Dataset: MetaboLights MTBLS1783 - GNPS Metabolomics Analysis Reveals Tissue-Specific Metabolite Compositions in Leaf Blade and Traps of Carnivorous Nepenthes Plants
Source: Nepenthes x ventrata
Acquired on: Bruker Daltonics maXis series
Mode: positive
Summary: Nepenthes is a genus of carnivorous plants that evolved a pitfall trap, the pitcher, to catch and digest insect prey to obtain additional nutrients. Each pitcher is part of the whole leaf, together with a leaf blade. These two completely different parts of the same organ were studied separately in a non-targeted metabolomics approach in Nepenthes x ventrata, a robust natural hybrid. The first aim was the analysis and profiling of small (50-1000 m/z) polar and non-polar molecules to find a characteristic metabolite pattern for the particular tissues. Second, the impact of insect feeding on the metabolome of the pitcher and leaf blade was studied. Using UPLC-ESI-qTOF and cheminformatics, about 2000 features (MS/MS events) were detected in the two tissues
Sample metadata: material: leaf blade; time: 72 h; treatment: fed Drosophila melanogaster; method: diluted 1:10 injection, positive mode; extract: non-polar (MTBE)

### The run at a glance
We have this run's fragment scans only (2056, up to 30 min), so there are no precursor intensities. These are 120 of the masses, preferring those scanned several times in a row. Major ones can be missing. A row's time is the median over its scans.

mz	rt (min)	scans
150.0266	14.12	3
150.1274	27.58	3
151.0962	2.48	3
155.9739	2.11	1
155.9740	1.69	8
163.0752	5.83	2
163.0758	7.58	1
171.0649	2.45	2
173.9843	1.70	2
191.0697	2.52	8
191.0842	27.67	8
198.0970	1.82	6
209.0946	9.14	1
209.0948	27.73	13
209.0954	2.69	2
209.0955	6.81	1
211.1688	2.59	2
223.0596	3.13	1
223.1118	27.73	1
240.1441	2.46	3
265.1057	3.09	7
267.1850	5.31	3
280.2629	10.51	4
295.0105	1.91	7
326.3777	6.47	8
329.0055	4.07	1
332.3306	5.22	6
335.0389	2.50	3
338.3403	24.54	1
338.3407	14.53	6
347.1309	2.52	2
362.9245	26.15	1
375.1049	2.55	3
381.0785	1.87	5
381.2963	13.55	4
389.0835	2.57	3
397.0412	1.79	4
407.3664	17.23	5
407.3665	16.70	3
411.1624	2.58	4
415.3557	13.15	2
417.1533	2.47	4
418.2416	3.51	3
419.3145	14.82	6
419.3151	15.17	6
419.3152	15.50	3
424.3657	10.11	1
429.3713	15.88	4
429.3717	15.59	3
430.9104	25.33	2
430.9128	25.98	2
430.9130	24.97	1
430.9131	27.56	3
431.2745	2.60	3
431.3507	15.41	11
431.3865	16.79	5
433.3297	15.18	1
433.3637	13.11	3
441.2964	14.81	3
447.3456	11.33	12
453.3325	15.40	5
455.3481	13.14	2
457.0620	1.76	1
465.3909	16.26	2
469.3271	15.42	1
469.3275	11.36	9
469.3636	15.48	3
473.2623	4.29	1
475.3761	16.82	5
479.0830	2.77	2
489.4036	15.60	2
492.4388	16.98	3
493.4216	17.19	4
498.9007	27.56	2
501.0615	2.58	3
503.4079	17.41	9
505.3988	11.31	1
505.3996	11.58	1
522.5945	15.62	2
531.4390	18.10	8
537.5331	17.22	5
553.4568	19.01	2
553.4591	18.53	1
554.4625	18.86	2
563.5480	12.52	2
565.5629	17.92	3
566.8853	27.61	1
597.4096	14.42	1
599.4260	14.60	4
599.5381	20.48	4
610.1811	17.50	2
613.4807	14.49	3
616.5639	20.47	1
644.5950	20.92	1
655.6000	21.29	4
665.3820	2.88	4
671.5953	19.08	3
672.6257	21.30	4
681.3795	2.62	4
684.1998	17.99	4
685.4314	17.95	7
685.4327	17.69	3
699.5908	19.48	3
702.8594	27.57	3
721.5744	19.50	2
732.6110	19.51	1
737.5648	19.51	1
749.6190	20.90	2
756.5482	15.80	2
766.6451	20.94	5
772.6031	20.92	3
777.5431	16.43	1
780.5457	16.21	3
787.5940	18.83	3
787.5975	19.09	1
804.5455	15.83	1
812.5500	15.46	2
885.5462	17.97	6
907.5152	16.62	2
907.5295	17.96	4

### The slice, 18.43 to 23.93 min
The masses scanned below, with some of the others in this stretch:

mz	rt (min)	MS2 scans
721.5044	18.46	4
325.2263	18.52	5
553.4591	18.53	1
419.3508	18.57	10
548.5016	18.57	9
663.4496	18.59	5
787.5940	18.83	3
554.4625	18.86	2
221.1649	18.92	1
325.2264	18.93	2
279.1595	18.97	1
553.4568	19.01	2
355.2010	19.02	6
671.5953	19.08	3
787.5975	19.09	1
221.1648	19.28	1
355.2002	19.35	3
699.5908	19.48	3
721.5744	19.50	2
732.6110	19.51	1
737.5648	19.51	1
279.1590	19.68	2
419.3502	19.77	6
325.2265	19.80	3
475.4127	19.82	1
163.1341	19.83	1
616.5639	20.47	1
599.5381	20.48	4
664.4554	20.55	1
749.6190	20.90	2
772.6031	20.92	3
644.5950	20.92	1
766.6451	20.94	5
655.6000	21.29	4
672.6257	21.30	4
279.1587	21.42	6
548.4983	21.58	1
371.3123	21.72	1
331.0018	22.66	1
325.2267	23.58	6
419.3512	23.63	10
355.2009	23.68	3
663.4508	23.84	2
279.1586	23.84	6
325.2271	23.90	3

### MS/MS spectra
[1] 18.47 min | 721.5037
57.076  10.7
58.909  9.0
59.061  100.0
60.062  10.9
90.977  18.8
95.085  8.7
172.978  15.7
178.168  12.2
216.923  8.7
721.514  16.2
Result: Fragments with one fitting formula: 95.085 C7H11+.

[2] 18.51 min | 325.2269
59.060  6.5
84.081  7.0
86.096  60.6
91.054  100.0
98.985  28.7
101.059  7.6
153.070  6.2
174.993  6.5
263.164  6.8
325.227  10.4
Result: Likely Denatonium, CC[N+](CC)(CC(=O)Nc1c(C)cccc1C)Cc1ccccc1 (C21H29N2O, [M]+). (p = 0.86). Likely class: Carboxylic acids and derivatives.
Candidates for C21H29N2O [M]+, with the chance of each:
- Denatonium, CC[N+](CC)(CC(=O)Nc1c(C)cccc1C)Cc1ccccc1 (86%)
- none of these (14%)

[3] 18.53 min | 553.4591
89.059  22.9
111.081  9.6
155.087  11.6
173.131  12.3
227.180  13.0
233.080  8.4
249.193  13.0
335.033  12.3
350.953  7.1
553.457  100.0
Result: Ion formula C35H62NaO3+; adduct and structure open. This ion alone may not settle the call.

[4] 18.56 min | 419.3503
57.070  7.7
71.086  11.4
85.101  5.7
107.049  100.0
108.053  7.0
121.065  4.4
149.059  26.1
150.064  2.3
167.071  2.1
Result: Ion formula C27H47O3+; adduct and structure open. (p = 1.00)

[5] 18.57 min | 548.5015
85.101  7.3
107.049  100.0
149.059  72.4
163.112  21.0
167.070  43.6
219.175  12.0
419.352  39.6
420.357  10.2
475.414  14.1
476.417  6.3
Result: Likely Irganox 1076, CCCCCCCCCCCCCCCCCCOC(=O)CCc1cc(C(C)(C)C)c(O)c(C(C)(C)C)c1 or a close isomer (C35H62O3, [M+NH4]+). (p = 0.72)

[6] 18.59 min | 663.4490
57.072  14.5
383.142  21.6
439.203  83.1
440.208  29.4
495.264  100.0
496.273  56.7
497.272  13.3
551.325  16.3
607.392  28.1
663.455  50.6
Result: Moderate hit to Tris(2,4-di-tert-butylphenyl)phosphate, O(c1ccc(C(C)(C)C)cc1C(C)(C)C)P(=O)(Oc1ccc(C(C)(C)C)cc1C(C)(C)C)Oc1ccc(C(C)(C)C)cc1C(C)(C)C; C42H63O4P as [M+H]+. The formula is firmer than the structure.

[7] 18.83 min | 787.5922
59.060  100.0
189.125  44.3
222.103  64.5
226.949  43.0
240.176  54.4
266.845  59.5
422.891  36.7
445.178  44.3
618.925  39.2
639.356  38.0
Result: Ion formula probably C43H84N2O8P+. A better scan would help confirm this.

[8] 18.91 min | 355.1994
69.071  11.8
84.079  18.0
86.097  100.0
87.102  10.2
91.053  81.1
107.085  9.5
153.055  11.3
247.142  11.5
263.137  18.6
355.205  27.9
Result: Fragments with one fitting formula: 107.085 C8H11+, 69.071 C5H9+.

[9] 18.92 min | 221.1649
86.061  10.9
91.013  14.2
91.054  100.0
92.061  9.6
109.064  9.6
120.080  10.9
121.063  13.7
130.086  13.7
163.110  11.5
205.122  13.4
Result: Ion formula probably C13H21N2O+. (p = 0.61)

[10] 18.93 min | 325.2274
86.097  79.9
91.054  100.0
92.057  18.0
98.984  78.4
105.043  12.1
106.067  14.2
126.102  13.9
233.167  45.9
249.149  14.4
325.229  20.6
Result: Ion formula C21H29N2O+; adduct and structure open. (p = 0.94) Likely class: Carboxylic acids and derivatives. A better scan would help confirm this.

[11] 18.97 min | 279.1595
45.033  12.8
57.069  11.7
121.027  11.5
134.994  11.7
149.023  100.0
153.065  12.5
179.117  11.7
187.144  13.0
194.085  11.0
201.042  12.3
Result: Ion formula probably C16H23O4+.

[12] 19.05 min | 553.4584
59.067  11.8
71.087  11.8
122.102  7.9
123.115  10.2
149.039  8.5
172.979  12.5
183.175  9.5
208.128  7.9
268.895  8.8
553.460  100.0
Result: Ion formula C35H62NaO3+; adduct and structure open. This ion alone may not settle the call.

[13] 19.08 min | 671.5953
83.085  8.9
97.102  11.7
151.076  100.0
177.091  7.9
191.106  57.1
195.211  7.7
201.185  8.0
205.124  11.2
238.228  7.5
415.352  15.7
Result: Ion formula probably C44H79O4+. (p = 0.83)

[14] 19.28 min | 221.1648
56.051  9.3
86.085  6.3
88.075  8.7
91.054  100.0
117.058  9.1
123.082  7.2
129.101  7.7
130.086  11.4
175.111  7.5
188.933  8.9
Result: Ion formula probably C13H21N2O+. A better scan would help confirm this. (p = 0.80)

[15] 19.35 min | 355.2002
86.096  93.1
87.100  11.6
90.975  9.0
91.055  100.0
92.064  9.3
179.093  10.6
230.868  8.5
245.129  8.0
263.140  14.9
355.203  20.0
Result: Ion formula probably C21H27N2O3+. A better scan would help confirm this. (p = 0.83)

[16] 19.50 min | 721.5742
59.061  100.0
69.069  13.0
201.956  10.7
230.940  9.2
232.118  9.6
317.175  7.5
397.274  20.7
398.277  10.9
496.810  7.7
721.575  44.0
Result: Ion formula probably C45H78NaO5+. This ion alone may not settle the call. Some main peaks are unassigned, so the spectrum may be mixed.

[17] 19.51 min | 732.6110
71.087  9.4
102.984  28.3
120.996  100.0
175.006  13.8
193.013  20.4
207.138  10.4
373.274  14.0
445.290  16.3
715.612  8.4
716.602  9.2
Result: Unknown.

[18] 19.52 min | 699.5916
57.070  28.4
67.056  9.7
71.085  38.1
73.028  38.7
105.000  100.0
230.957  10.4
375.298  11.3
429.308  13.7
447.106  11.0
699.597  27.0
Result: Ion formula probably C45H79O5+. A better scan would help confirm this. Some main peaks are unassigned, so the spectrum may be mixed.

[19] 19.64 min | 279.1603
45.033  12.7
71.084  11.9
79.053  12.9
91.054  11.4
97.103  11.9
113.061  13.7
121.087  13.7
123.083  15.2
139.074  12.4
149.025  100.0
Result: Fragments with one fitting formula: 91.054 C7H7+, 79.053 C6H7+, 45.033 C2H5O+.

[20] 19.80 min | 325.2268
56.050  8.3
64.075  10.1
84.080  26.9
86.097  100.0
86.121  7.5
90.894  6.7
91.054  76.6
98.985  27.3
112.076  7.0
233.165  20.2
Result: Likely Denatonium, CC[N+](CC)(CC(=O)Nc1c(C)cccc1C)Cc1ccccc1 (C21H29N2O, [M]+). (p = 0.86).
Candidates for C21H29N2O [M]+, with the chance of each:
- Denatonium, CC[N+](CC)(CC(=O)Nc1c(C)cccc1C)Cc1ccccc1 (86%)
- none of these (14%)

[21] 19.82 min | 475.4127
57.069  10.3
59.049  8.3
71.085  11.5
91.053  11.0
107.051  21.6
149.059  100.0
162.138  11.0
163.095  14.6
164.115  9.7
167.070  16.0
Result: [M+H]+ of C31H54O3; a weak lead is tetradecyl 3-(3,5-ditert-butyl-4-hydroxyphenyl)propanoate, CCCCCCCCCCCCCCOC(=O)CCc1cc(C(C)(C)C)c(O)c(C(C)(C)C)c1 or something close to it. (p = 0.50).
Candidates for C31H54O3 [M+H]+, with the chance of each:
- tetradecyl 3-(3,5-ditert-butyl-4-hydroxyphenyl)propanoate, CCCCCCCCCCCCCCOC(=O)CCc1cc(C(C)(C)C)c(O)c(C(C)(C)C)c1 (34%)
- CC(C)CCCCCCCCCCCOC(=O)CCc1cc(C(C)(C)C)c(O)c(C(C)(C)C)c1 (7%)
- CCCCC(C)CC(C)(C)c1cc(CCC(=O)OCC(C)(C)CCCC)cc(C(C)(C)C)c1O (4%)
- CCCCCCCCCCCCCCCOC(=O)CCc1cc(C(C)C)c(O)c(C(C)(C)C)c1 (3%)
- none of these (52%)

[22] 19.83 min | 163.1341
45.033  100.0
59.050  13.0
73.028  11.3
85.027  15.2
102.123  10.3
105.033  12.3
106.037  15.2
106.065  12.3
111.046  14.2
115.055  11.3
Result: Fragments with one fitting formula: 106.065 C7H8N+, 45.033 C2H5O+.

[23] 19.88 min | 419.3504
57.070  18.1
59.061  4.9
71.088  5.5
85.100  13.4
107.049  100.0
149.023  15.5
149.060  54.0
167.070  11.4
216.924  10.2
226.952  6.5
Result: C27H47O3+; most likely C27H46O3 as [M+H]+. No structure assigned. (p = 0.96).
Candidates for C27H46O3 [M+H]+, with the chance of each:
- octadecyl 3-(4-hydroxyphenyl)propanoate, CCCCCCCCCCCCCCCCCCOC(=O)CCc1ccc(O)cc1 (34%)
- 3-(4-octadecoxyphenyl)propanoic acid, CCCCCCCCCCCCCCCCCCOc1ccc(CCC(=O)O)cc1 (4%)
- none of these (62%)

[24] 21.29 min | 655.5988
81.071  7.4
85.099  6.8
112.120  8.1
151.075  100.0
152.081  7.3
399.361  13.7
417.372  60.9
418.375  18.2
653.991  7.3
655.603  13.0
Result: Ion formula probably C44H79O3+. A better scan would help confirm this. (p = 0.81).
Candidates for C44H78O3 [M+H]+, with the chance of each:
- CCCCCCCCCCCCCCCC(=O)Oc1cc2c(c(C)c1C)OC(C)(CCCC(C)CCCC(C)CCCC(C)C)CC2 (14%)
- CCCCCCCCCCCCCCCC(=O)Oc1cc2c(c(C)c1C)OC(C)C(CCCC(C)CCCC(C)CCCC(C)C)C2 (10%)
- none of these (76%)

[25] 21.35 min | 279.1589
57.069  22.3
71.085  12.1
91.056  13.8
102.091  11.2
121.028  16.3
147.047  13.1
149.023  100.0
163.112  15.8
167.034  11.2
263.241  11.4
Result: C16H23O4+; most likely C16H22O4 as [M+H]+. No structure assigned. (p = 0.91). Likely class: Benzene and substituted derivatives.
Candidates for C16H22O4 [M+H]+, with the chance of each:
- Diisobutyl phthalate, CC(C)COC(=O)c1ccccc1C(=O)OCC(C)C (10%)
- Dibutyl phthalate, CCCCOC(=O)c1ccccc1C(=O)OCCCC (5%)
- Octyl hydrogen phthalate, CCCCCCCCOC(=O)c1ccccc1C(=O)O (5%)
- none of these (80%)

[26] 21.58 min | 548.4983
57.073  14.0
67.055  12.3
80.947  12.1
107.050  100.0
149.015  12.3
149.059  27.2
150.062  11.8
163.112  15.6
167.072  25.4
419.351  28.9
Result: Fragments with one fitting formula: 107.050 C7H7O+.

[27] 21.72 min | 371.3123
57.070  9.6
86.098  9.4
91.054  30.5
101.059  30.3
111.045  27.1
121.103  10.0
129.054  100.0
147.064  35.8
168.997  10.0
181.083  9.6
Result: Ion formula C22H43O4+; adduct and structure open. A better scan would help confirm this. (p = 0.95)

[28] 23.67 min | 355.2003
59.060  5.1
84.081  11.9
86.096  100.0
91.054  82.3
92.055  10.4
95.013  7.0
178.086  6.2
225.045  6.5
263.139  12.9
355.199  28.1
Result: Ion formula C21H27N2O3+; adduct and structure open. A better scan would help confirm this. (p = 0.93)

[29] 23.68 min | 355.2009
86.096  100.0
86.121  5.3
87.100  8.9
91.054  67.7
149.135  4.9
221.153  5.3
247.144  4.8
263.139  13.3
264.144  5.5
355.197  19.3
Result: Ion formula C21H27N2O3+; adduct and structure open. A better scan would help confirm this. (p = 0.93)

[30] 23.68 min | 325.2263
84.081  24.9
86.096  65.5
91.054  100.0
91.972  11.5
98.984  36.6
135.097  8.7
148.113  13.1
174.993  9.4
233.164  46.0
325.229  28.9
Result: Likely Denatonium, CC[N+](CC)(CC(=O)Nc1c(C)cccc1C)Cc1ccccc1 (C21H29N2O, [M]+). (p = 0.86). Likely class: Carboxylic acids and derivatives.
Candidates for C21H29N2O [M]+, with the chance of each:
- Denatonium, CC[N+](CC)(CC(=O)Nc1c(C)cccc1C)Cc1ccccc1 (86%)
- none of these (14%)

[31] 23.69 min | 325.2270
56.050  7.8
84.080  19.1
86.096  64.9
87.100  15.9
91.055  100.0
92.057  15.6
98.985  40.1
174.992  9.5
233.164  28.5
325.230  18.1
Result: Ion formula C21H29N2O+; adduct and structure open. A better scan would help confirm this. (p = 0.98)

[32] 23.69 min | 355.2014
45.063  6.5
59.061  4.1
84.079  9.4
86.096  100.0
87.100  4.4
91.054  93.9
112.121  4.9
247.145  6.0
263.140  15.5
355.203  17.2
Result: Ion formula probably C21H27N2O3+. A better scan would help confirm this. (p = 0.90)

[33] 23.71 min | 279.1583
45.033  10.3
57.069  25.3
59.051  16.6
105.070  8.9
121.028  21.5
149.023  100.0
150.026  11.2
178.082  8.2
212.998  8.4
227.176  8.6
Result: C16H23O4+; most likely C16H22O4 as [M+H]+. No structure assigned. (p = 0.88).
Candidates for C16H22O4 [M+H]+, with the chance of each:
- Diisobutyl phthalate, CC(C)COC(=O)c1ccccc1C(=O)OCC(C)C (13%)
- Dibutyl phthalate, CCCCOC(=O)c1ccccc1C(=O)OCCCC (5%)
- Octyl hydrogen phthalate, CCCCCCCCOC(=O)c1ccccc1C(=O)O (5%)
- none of these (77%)

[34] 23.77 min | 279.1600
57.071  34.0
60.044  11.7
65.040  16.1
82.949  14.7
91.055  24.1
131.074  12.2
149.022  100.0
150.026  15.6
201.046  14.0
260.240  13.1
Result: Fragments with one fitting formula: 60.044 C2H6NO+.

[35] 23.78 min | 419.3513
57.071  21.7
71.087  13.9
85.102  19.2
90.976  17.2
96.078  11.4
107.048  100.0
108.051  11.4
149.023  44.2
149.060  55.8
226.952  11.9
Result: Ion formula probably C27H47O3+. A better scan would help confirm this. (p = 0.88).
Candidates for C27H46O3 [M+H]+, with the chance of each:
- 3-(4-octadecoxyphenyl)propanoic acid, CCCCCCCCCCCCCCCCCCOc1ccc(CCC(=O)O)cc1 (15%)
- octadecyl 3-(4-hydroxyphenyl)propanoate, CCCCCCCCCCCCCCCCCCOC(=O)CCc1ccc(O)cc1 (6%)
- 21-(4-hydroxyphenyl)henicosanoic acid, O=C(O)CCCCCCCCCCCCCCCCCCCCc1ccc(O)cc1 (5%)
- ethyl 2-(3-pentadecylphenoxy)butanoate, CCCCCCCCCCCCCCCc1cccc(OC(CC)C(=O)OCC)c1 (4%)
- 3-(4-hydroxyphenyl)propyl octadecanoate, CCCCCCCCCCCCCCCCCC(=O)OCCCc1ccc(O)cc1 (3%)
- none of these (67%)

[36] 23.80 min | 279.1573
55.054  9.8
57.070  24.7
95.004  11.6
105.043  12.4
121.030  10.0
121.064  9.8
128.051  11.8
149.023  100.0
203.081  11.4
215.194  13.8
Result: C16H23O4+; most likely C16H22O4 as [M+H]+. No structure assigned. (p = 0.86).
Candidates for C16H22O4 [M+H]+, with the chance of each:
- Dibutyl phthalate, CCCCOC(=O)c1ccccc1C(=O)OCCCC (35%)
- O=C1CCC2(CC1)OOC1(O2)C2CC3CC(C2)CC1C3 (12%)
- Diisobutyl phthalate, CC(C)COC(=O)c1ccccc1C(=O)OCC(C)C (9%)
- none of these (44%)

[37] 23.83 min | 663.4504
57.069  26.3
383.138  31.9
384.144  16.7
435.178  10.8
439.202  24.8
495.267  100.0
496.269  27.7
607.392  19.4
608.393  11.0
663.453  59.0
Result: [M+H]+ of C42H63O4P; a weak lead is Tris(2,4-di-tert-butylphenyl)phosphate, CC(C)(C)c1ccc(OP(=O)(Oc2ccc(C(C)(C)C)cc2C(C)(C)C)Oc2ccc(C(C)(C)C)cc2C(C)(C)C)c(C(C)(C)C)c1 or something close to it. (p = 0.58)

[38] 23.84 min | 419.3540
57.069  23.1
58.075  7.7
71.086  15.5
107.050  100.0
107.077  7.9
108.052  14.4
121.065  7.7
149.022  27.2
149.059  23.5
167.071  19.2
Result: Fragments with one fitting formula: 167.071 C9H11O3+, 121.065 C8H9O+, 107.050 C7H7O+, 71.086 C5H11+, 57.069 C4H9+. Candidate ion formulas, none certain: C24H51O3S+, score 0.16.

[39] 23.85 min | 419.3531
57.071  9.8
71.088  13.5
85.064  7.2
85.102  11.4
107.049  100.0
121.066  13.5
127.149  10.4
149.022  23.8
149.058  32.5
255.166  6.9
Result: C27H47O3+; most likely C27H46O3 as [M+H]+. No structure assigned. A better scan would help confirm this. (p = 0.89).
Candidates for C27H46O3 [M+H]+, with the chance of each:
- octadecyl 3-(4-hydroxyphenyl)propanoate, CCCCCCCCCCCCCCCCCCOC(=O)CCc1ccc(O)cc1 (26%)
- none of these (74%)

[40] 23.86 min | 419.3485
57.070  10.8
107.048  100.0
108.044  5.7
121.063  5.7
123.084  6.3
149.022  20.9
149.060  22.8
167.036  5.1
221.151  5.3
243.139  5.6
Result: C27H47O3+; most likely C27H46O3 as [M+H]+. No structure assigned. A better scan would help confirm this. (p = 0.87).
Candidates for C27H46O3 [M+H]+, with the chance of each:
- octadecyl 3-(4-hydroxyphenyl)propanoate, CCCCCCCCCCCCCCCCCCOC(=O)CCc1ccc(O)cc1 (26%)
- none of these (74%)

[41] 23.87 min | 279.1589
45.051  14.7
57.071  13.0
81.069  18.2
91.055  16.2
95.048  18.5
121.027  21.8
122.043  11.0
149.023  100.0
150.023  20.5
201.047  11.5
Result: C16H23O4+; most likely C16H22O4 as [M+H]+. No structure assigned. (p = 0.82). Likely class: Benzene and substituted derivatives.
Candidates for C16H22O4 [M+H]+, with the chance of each:
- Dibutyl phthalate, CCCCOC(=O)c1ccccc1C(=O)OCCCC (26%)
- Diisobutyl phthalate, CC(C)COC(=O)c1ccccc1C(=O)OCC(C)C (12%)
- CCOC(=O)c1ccccc1C(=O)OC(CC)C(C)C (4%)
- Octyl hydrogen phthalate, CCCCCCCCOC(=O)c1ccccc1C(=O)O (4%)
- none of these (54%)

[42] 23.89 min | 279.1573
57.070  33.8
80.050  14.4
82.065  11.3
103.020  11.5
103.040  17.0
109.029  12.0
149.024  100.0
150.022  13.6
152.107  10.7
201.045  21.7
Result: C16H23O4+; most likely C16H22O4 as [M+H]+. No structure assigned. (p = 0.78).
Candidates for C16H22O4 [M+H]+, with the chance of each:
- Diisobutyl phthalate, CC(C)COC(=O)c1ccccc1C(=O)OCC(C)C (10%)
- 2-Methyl butyl propyl phthalate, CCCOC(=O)c1ccccc1C(=O)OCC(C)CC (4%)
- none of these (86%)

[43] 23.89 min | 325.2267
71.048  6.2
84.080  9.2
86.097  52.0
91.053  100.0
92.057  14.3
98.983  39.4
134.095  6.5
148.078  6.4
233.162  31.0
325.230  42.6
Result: Ion formula C21H29N2O+; adduct and structure open. A better scan would help confirm this. (p = 0.98)

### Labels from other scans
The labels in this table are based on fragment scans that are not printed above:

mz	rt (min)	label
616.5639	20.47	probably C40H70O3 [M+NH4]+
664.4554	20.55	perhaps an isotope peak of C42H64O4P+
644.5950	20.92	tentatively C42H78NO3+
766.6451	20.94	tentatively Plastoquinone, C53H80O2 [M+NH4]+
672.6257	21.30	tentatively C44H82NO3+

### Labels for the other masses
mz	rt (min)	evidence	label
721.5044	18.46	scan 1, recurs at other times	unlabelled (perhaps background, or a peak's tail)
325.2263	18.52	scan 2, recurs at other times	likely Denatonium, C21H29N2O [M]+, usually a lab contaminant (perhaps background, or a peak's tail)
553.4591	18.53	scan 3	probably C35H62NaO3+
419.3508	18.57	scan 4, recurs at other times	C27H47O3+ (perhaps background, or a peak's tail)
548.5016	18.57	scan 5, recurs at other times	likely Irganox 1076 or an isomer, C35H62O3 [M+NH4]+, usually a lab contaminant (perhaps background, or a peak's tail)
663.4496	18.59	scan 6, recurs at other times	tentatively Tris(2,4-di-tert-butylphenyl)phosphate or an isomer, C42H63O4P [M+H]+, usually a lab contaminant (perhaps background, or a peak's tail)
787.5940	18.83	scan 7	tentatively C43H84N2O8P+
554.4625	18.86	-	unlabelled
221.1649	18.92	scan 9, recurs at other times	tentatively C13H21N2O+ (perhaps background, or a peak's tail)
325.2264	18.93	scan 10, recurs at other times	probably C21H29N2O+ (perhaps background, or a peak's tail)
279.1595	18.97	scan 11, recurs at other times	tentatively C16H23O4+ (perhaps background, or a peak's tail)
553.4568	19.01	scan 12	probably C35H62NaO3+
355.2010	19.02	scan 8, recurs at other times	unlabelled (perhaps background, or a peak's tail)
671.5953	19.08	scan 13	tentatively C44H79O4+
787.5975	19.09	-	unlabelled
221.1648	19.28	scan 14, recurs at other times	tentatively C13H21N2O+ (perhaps background, or a peak's tail)
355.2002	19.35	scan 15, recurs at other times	tentatively C21H27N2O3+ (perhaps background, or a peak's tail)
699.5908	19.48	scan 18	tentatively C45H79O5+ (the spectrum may be mixed)
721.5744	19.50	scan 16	tentatively C45H78NaO5+ (the spectrum may be mixed)
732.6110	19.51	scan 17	unlabelled
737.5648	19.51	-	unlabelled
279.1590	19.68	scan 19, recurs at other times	unlabelled (perhaps background, or a peak's tail)
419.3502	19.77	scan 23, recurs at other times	probably C27H46O3 [M+H]+ (perhaps background, or a peak's tail)
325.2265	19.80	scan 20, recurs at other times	likely Denatonium, C21H29N2O [M]+, usually a lab contaminant (perhaps background, or a peak's tail)
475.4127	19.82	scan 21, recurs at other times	tentatively tetradecyl 3-(3,5-ditert-butyl-4-hydroxyphenyl)propanoate or an isomer, C31H54O3 [M+H]+, usually a lab contaminant (perhaps background, or a peak's tail)
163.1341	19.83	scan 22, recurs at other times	unlabelled (perhaps background, or a peak's tail)
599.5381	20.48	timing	probably [M+H]+ of the molecule that gives 616.5639 (C40H70O3)
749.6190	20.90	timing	probably [M+H]+ of the molecule that gives 766.6451 (tentatively Plastoquinone)
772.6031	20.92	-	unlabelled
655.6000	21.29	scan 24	tentatively C44H79O3+
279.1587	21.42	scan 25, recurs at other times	probably C16H22O4 [M+H]+ (perhaps background, or a peak's tail)
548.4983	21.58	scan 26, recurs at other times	unlabelled (perhaps background, or a peak's tail)
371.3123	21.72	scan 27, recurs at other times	probably C22H43O4+ (perhaps background, or a peak's tail)
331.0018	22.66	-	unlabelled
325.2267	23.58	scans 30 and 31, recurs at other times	likely Denatonium, C21H29N2O [M]+, usually a lab contaminant (perhaps background, or a peak's tail)
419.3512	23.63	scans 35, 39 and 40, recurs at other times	probably C27H46O3 [M+H]+ (perhaps background, or a peak's tail)
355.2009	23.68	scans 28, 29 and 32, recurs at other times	probably C21H27N2O3+ (perhaps background, or a peak's tail)
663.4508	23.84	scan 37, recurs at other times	tentatively Tris(2,4-di-tert-butylphenyl)phosphate or an isomer, C42H63O4P [M+H]+, usually a lab contaminant (perhaps background, or a peak's tail)
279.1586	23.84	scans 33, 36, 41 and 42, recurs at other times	probably C16H22O4 [M+H]+ (perhaps background, or a peak's tail)
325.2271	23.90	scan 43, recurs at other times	probably C21H29N2O+ (perhaps background, or a peak's tail)

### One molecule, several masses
- At 20.47 min, 2 masses probably come from one molecule, C40H70O3: 616.5639 [M+NH4]+ and 599.5381 [M+H]+.
- At 20.94 min, 2 masses probably come from one molecule, tentatively Plastoquinone (C53H80O2): 766.6451 [M+NH4]+ and 749.6190 [M+H]+.